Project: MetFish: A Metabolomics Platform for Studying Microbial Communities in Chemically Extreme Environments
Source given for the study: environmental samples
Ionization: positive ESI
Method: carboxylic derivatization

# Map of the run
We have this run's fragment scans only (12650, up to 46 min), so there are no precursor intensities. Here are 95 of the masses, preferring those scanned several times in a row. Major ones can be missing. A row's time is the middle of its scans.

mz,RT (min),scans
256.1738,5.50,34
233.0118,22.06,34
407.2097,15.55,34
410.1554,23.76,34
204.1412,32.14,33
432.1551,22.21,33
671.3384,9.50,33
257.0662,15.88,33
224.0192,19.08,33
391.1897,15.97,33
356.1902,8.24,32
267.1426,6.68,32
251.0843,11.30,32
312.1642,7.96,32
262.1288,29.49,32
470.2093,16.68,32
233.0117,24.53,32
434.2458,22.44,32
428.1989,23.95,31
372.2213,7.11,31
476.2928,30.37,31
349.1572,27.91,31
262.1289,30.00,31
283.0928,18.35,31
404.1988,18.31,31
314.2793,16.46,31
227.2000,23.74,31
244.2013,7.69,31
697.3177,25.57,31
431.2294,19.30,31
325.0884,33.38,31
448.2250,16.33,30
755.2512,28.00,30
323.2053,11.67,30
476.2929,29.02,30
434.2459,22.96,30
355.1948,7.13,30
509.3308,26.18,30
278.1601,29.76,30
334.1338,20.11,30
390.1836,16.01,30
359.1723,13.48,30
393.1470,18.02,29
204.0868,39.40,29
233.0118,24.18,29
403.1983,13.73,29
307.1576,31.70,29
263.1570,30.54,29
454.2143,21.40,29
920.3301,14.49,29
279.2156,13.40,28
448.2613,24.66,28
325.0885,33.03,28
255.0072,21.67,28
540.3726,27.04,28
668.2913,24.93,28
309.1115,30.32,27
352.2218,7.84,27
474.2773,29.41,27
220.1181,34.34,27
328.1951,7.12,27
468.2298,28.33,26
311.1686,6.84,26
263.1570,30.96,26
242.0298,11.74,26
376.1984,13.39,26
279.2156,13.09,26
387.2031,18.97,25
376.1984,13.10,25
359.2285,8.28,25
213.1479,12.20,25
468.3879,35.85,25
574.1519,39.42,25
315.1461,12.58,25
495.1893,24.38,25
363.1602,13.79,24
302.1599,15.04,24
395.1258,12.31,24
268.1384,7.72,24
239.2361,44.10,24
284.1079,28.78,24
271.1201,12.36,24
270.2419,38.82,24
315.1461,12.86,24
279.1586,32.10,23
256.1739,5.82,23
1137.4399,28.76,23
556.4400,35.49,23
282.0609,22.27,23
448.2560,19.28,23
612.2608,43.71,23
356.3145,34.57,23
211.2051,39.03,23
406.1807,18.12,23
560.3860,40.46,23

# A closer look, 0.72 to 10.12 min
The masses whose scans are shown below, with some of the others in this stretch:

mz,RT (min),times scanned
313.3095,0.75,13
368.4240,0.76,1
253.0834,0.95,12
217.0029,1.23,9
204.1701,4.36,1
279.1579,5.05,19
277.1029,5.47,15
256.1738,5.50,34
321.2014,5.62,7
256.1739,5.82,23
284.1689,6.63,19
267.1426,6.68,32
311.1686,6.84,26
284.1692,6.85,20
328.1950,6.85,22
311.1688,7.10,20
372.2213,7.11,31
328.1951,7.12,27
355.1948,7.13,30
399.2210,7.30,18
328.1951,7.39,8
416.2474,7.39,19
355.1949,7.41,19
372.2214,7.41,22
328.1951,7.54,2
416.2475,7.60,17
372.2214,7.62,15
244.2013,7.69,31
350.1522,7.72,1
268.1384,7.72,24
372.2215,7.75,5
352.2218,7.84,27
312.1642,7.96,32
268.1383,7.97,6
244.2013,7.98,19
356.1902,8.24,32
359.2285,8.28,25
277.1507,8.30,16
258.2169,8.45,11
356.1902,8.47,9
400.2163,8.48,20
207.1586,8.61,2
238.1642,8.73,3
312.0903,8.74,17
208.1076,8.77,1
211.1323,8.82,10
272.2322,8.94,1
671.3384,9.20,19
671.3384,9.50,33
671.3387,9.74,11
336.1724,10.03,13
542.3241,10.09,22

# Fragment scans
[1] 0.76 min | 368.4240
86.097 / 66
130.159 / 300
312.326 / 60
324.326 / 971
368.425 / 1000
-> C25H54N+; most likely C25H53N as [M+H]+. No structure assigned.

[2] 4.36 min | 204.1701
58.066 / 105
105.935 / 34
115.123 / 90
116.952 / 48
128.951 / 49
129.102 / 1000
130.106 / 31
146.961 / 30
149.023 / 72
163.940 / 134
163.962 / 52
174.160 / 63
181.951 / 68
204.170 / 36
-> Low-mass fragments fit 174.160 C8H20N3O+, 129.102 C6H13N2O+, 115.123 C6H15N2+, 58.066 C3H8N+. Formula candidates: C9H22N3O2+, score 0.46. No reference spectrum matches.

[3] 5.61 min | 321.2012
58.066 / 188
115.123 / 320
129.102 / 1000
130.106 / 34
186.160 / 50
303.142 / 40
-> Low-mass fragments fit 129.102 C6H13N2O+, 115.123 C6H15N2+. Formula candidates: C14H29N2O6+, score 0.34. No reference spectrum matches.

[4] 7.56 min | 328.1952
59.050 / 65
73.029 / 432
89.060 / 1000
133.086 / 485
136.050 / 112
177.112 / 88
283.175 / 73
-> Likely O=COCCOCCOCCOCCOCCOCCO (C13H26O8, [M+NH4]+). Estimated probability 0.74. Likely class: Carboxylic acids and derivatives.
Peaks:
283.175 C12H27O7+ loss of CH3NO
177.112 C8H17O4+
133.086 C6H13O3+
89.060 C4H9O2+
73.029 C3H5O2+
59.050 C3H7O+
Possible structures for C13H26O8 [M+NH4]+ (probability):
O=COCCOCCOCCOCCOCCOCCO 0.74
other 0.26

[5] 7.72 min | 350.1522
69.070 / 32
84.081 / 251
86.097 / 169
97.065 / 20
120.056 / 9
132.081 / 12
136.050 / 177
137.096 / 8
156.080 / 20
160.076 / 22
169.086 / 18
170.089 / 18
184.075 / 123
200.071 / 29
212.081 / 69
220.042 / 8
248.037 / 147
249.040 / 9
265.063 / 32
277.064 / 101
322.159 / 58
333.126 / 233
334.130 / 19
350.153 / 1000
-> Best formula C17H23N3O3S as [M+H]+; not identified further.
Peaks:
350.153 C17H24N3O3S+ (precursor)
333.126 C17H21N2O3S+ loss of NH3
322.159 C16H24N3O2S+ loss of CO
212.081 C12H10N3O+
200.071 C12H10NO2+
169.086 C9H13O3+
160.076 C10H10NO+
156.080 C11H10N+
136.050 C6H6N3O+
132.081 C9H10N+
97.065 C6H9O+
86.097 C5H12N+
84.081 C5H10N+
69.070 C5H9+

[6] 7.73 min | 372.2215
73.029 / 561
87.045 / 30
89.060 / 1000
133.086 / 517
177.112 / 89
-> C15H34NO9+; most likely C15H30O9 as [M+NH4]+. No structure assigned. Estimated probability 0.98. Likely class: Carboxylic acids and derivatives.
Peaks:
177.112 C8H17O4+
133.086 C6H13O3+
89.060 C4H9O2+
73.029 C3H5O2+
Possible structures for C15H30O9 [M+NH4]+ (probability):
O=COCCOCCOCCOCCOCCOCCOCCO (in silico) 0.22
O=C(O)CCOCCOCCOCCOCCOCCOCCO 0.05
other 0.73

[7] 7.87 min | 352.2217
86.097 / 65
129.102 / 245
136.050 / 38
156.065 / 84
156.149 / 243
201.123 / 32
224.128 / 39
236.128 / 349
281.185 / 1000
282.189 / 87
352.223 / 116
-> Low-mass fragments fit 156.149 C8H18N3+, 129.102 C6H13N2O+, 86.097 C5H12N+. No formula scored well. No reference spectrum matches.

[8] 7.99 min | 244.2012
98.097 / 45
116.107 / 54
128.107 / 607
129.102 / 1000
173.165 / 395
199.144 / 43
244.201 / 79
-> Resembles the [M+H]+ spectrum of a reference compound (CC=C(C)C(=O)NCCCNCCCCNC=O, m/z 256.2020); the precursor differs by -C. Likely C12H25N3O2, observed as [M+H]+.
Peaks:
244.201 C12H26N3O2+ (precursor)
199.144 C10H19N2O2+ loss of C2H7N
173.165 C9H21N2O+ loss of C3H5NO
129.102 C6H13N2O+
128.107 C7H14NO+
116.107 C6H14NO+
98.097 C6H12N+

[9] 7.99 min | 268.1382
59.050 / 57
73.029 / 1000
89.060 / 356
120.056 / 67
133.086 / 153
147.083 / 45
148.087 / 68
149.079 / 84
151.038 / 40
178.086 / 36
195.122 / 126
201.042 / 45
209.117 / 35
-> C10H22NO7+; most likely C10H18O7 as [M+NH4]+. No structure assigned. Estimated probability 0.95. Likely class: Carboxylic acids and derivatives.
Peaks:
195.122 C8H19O5+ loss of C2H3NO2
133.086 C6H13O3+
89.060 C4H9O2+
73.029 C3H5O2+
59.050 C3H7O+
Possible structures for C10H18O7 [M+NH4]+ (probability):
2-[2-[2-(2-formyloxyethoxy)ethoxy]ethoxy]ethyl formate, O=COCCOCCOCCOCCOC=O 0.33
O=CC(=O)OCCOCCOCCOCCO (in silico) 0.06
3-[2-[2-(2-carboxyethoxy)ethoxy]ethoxy]propanoic acid, O=C(O)CCOCCOCCOCCC(=O)O 0.04
other 0.57

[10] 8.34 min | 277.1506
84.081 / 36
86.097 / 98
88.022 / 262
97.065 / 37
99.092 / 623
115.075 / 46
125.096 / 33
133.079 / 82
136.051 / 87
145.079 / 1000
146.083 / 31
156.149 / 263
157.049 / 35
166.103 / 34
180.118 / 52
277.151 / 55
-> Low-mass fragments fit 99.092 C5H11N2+, 86.097 C5H12N+. No formula scored well. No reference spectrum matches.

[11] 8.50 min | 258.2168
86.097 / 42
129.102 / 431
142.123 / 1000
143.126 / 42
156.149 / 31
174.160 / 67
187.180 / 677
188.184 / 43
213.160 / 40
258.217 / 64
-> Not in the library, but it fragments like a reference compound (CC=C(C)C(=O)NCCCNCCCCNC=O) offset by +2.0157 = +H2. So [M+H]+ of C13H27N3O2. Most simply two more hydrogens (a reduced form), position undetermined. Treat the relationship as a lead only.
Peaks:
258.217 C13H28N3O2+ (precursor)
213.160 C11H21N2O2+ loss of C2H7N
187.180 C10H23N2O+ loss of C3H5NO
174.160 C8H20N3O+ loss of C5H8O
156.149 C8H18N3+
142.123 C8H16NO+
129.102 C6H13N2O+

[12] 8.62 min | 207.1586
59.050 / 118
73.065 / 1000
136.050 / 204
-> C10H23O4+; most likely C10H22O4 as [M+H]+. No structure assigned. Estimated probability 0.94. Likely class: Organooxygen compounds.
Peaks:
73.065 C4H9O+
59.050 C3H7O+
Possible structures for C10H22O4 [M+H]+ (probability):
COCC(C)OCC(C)OCC(C)O 0.37
2-[2-(2-methoxypropoxy)propoxy]propan-1-ol, COC(C)COC(C)COC(C)CO 0.07
1-[2-(2-methoxypropoxy)propoxy]propan-2-ol, COC(C)COC(C)COCC(C)O 0.05
other 0.51

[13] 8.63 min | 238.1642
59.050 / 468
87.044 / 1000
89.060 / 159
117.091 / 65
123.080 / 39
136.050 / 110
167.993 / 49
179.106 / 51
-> C10H24NO5+; most likely C10H20O5 as [M+NH4]+. No structure assigned. Estimated probability 0.99.
Peaks:
117.091 C6H13O2+
89.060 C4H9O2+
87.044 C4H7O2+
59.050 C3H7O+

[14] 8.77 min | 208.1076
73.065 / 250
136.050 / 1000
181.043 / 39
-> C10H14N3O2+; most likely C10H13N3O2 as [M+H]+. No structure assigned. Estimated probability 0.74.
Peaks:
136.050 C6H6N3O+ loss of C4H8O
73.065 C4H9O+

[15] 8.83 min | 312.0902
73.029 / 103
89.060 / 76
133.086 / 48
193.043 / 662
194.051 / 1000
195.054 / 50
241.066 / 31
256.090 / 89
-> Ion formula probably C15H14N5OS+. Estimated probability 0.51.
Peaks:
194.051 C7H8N5S+
193.043 C9H9N2OS+

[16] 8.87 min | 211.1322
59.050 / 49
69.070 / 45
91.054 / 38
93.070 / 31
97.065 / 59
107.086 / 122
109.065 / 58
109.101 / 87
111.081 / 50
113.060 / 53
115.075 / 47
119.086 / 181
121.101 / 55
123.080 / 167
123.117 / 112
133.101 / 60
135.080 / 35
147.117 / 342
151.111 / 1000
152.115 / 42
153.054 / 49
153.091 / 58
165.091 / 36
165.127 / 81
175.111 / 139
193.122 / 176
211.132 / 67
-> C12H19O3+; most likely C12H18O3 as [M+H]+. No structure assigned. Estimated probability 0.91.
Peaks:
211.132 C12H19O3+ (precursor)
193.122 C12H17O2+ loss of H2O
175.111 C12H15O+ loss of 2 H2O
165.127 C11H17O+ loss of CH2O2
153.091 C9H13O2+ loss of C3H6O
151.111 C10H15O+ loss of C2H4O2
147.117 C11H15+ loss of CH2O2 + H2O
133.101 C10H13+ loss of C2H6O3
123.117 C9H15+ loss of C3H4O3
123.080 C8H11O+ loss of C4H8O2
121.101 C9H13+ loss of C3H6O3
119.086 C9H11+ loss of C3H8O3
115.075 C6H11O2+ loss of C6H8O
113.060 C6H9O2+ loss of C6H10O
111.081 C7H11O+
109.101 C8H13+
109.065 C7H9O+
107.086 C8H11+
97.065 C6H9O+
69.070 C5H9+
59.050 C3H7O+

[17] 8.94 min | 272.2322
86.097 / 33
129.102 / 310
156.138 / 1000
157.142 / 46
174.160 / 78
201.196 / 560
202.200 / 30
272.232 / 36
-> Ion formula probably C14H30N3O2+. Estimated probability 0.65.
Peaks:
272.232 C14H30N3O2+ (precursor)
201.196 C11H25N2O+ loss of C3H5NO
174.160 C8H20N3O+ loss of C6H10O
156.138 C9H18NO+
129.102 C6H13N2O+

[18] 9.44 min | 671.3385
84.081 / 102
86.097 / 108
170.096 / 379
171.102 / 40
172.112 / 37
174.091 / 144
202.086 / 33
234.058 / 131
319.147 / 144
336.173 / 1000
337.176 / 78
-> The ion is C34H51N6O4S2+. Estimated probability 1.00. Likely class: Naphthalenes.
Peaks:
234.058 C10H10N4OS+•
174.091 C11H12NO+
170.096 C12H12N+
86.097 C5H12N+
84.081 C5H10N+

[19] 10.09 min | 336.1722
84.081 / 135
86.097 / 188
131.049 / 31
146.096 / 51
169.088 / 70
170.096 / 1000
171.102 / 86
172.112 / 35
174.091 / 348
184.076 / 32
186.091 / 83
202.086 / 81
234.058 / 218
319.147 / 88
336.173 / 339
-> The ion is C17H26N3O2S+. Estimated probability 1.00. Likely class: Naphthalenes.
Peaks:
336.173 C17H26N3O2S+ (precursor)
202.086 C12H12NO2+
186.091 C12H12NO+
174.091 C11H12NO+
170.096 C12H12N+
146.096 C10H12N+
86.097 C5H12N+
84.081 C5H10N+

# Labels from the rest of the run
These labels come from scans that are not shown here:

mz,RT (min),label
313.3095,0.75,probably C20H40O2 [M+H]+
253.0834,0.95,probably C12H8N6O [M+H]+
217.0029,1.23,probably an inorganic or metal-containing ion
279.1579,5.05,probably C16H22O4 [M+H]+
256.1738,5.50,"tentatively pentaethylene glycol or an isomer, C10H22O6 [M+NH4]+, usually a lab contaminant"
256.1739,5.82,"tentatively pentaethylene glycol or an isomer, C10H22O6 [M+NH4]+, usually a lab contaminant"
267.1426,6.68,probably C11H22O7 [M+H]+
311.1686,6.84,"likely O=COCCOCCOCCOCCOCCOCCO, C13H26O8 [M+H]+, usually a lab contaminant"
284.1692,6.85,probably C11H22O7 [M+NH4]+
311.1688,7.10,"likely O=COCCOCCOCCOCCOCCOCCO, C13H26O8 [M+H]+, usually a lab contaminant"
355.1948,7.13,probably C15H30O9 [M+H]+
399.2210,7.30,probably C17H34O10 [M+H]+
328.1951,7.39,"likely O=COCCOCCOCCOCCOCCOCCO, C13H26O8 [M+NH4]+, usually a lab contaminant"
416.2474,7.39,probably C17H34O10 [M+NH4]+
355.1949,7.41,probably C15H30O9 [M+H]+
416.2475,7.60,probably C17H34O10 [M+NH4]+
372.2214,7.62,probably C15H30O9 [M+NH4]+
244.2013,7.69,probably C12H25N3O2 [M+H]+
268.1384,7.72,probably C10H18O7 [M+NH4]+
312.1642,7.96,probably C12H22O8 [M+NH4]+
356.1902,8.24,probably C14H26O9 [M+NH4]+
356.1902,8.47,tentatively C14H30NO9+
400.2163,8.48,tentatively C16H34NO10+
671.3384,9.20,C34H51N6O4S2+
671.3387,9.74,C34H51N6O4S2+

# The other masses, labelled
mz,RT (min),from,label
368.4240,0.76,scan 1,probably C25H53N [M+H]+
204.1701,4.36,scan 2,unknown
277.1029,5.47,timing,"probably [M+K]+ of the molecule that gives 256.1738 (tentatively pentaethylene glycol or an isomer), usually a lab contaminant"
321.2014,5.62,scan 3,unknown
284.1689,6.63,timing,probably [M+NH4]+ of the molecule that gives 267.1426 (C11H22O7)
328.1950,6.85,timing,"probably [M+NH4]+ of the molecule that gives 311.1686 (likely O=COCCOCCOCCOCCOCCOCCO), usually a lab contaminant"
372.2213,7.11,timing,probably [M+NH4]+ of the molecule that gives 355.1948 (C15H30O9)
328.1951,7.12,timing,"probably [M+NH4]+ of the molecule that gives 311.1688 (likely O=COCCOCCOCCOCCOCCOCCO), usually a lab contaminant"
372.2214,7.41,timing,probably [M+NH4]+ of the molecule that gives 355.1949 (C15H30O9)
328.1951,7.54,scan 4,"likely O=COCCOCCOCCOCCOCCOCCO, C13H26O8 [M+NH4]+, usually a lab contaminant"
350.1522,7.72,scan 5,probably C17H23N3O3S [M+H]+
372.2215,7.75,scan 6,probably C15H30O9 [M+NH4]+
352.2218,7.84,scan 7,unknown
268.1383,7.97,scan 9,probably C10H18O7 [M+NH4]+
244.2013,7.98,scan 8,probably C12H25N3O2 [M+H]+
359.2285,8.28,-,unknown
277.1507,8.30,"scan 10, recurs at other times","unknown (perhaps background, or a peak's tail)"
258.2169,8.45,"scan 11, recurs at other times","probably C13H27N3O2 [M+H]+ (perhaps background, or a peak's tail)"
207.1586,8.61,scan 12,probably C10H22O4 [M+H]+
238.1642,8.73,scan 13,probably C10H20O5 [M+NH4]+
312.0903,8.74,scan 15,tentatively C15H14N5OS+
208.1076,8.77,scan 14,probably C10H13N3O2 [M+H]+
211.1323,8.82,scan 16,probably C12H18O3 [M+H]+
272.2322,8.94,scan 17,tentatively C14H30N3O2+
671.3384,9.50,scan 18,C34H51N6O4S2+
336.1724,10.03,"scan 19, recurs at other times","C17H26N3O2S+ (perhaps background, or a peak's tail)"
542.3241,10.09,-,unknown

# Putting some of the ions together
- At 5.50 min, 2 masses probably come from one molecule, tentatively pentaethylene glycol or an isomer (C10H22O6), usually a lab contaminant: 256.1738 [M+NH4]+ and 277.1029 [M+K]+.
- At 6.68 min, 2 masses probably come from one molecule, C11H22O7: 267.1426 [M+H]+ and 284.1689 [M+NH4]+.
- At 6.84 min, 2 masses probably come from one molecule, likely O=COCCOCCOCCOCCOCCOCCO (C13H26O8), usually a lab contaminant: 311.1686 [M+H]+ and 328.1950 [M+NH4]+.
- At 7.10 min, 2 masses probably come from one molecule, likely O=COCCOCCOCCOCCOCCOCCO (C13H26O8), usually a lab contaminant: 311.1688 [M+H]+ and 328.1951 [M+NH4]+.
- At 7.13 min, 2 masses probably come from one molecule, C15H30O9: 355.1948 [M+H]+ and 372.2213 [M+NH4]+.
- At 7.41 min, 2 masses probably come from one molecule, C15H30O9: 355.1949 [M+H]+ and 372.2214 [M+NH4]+.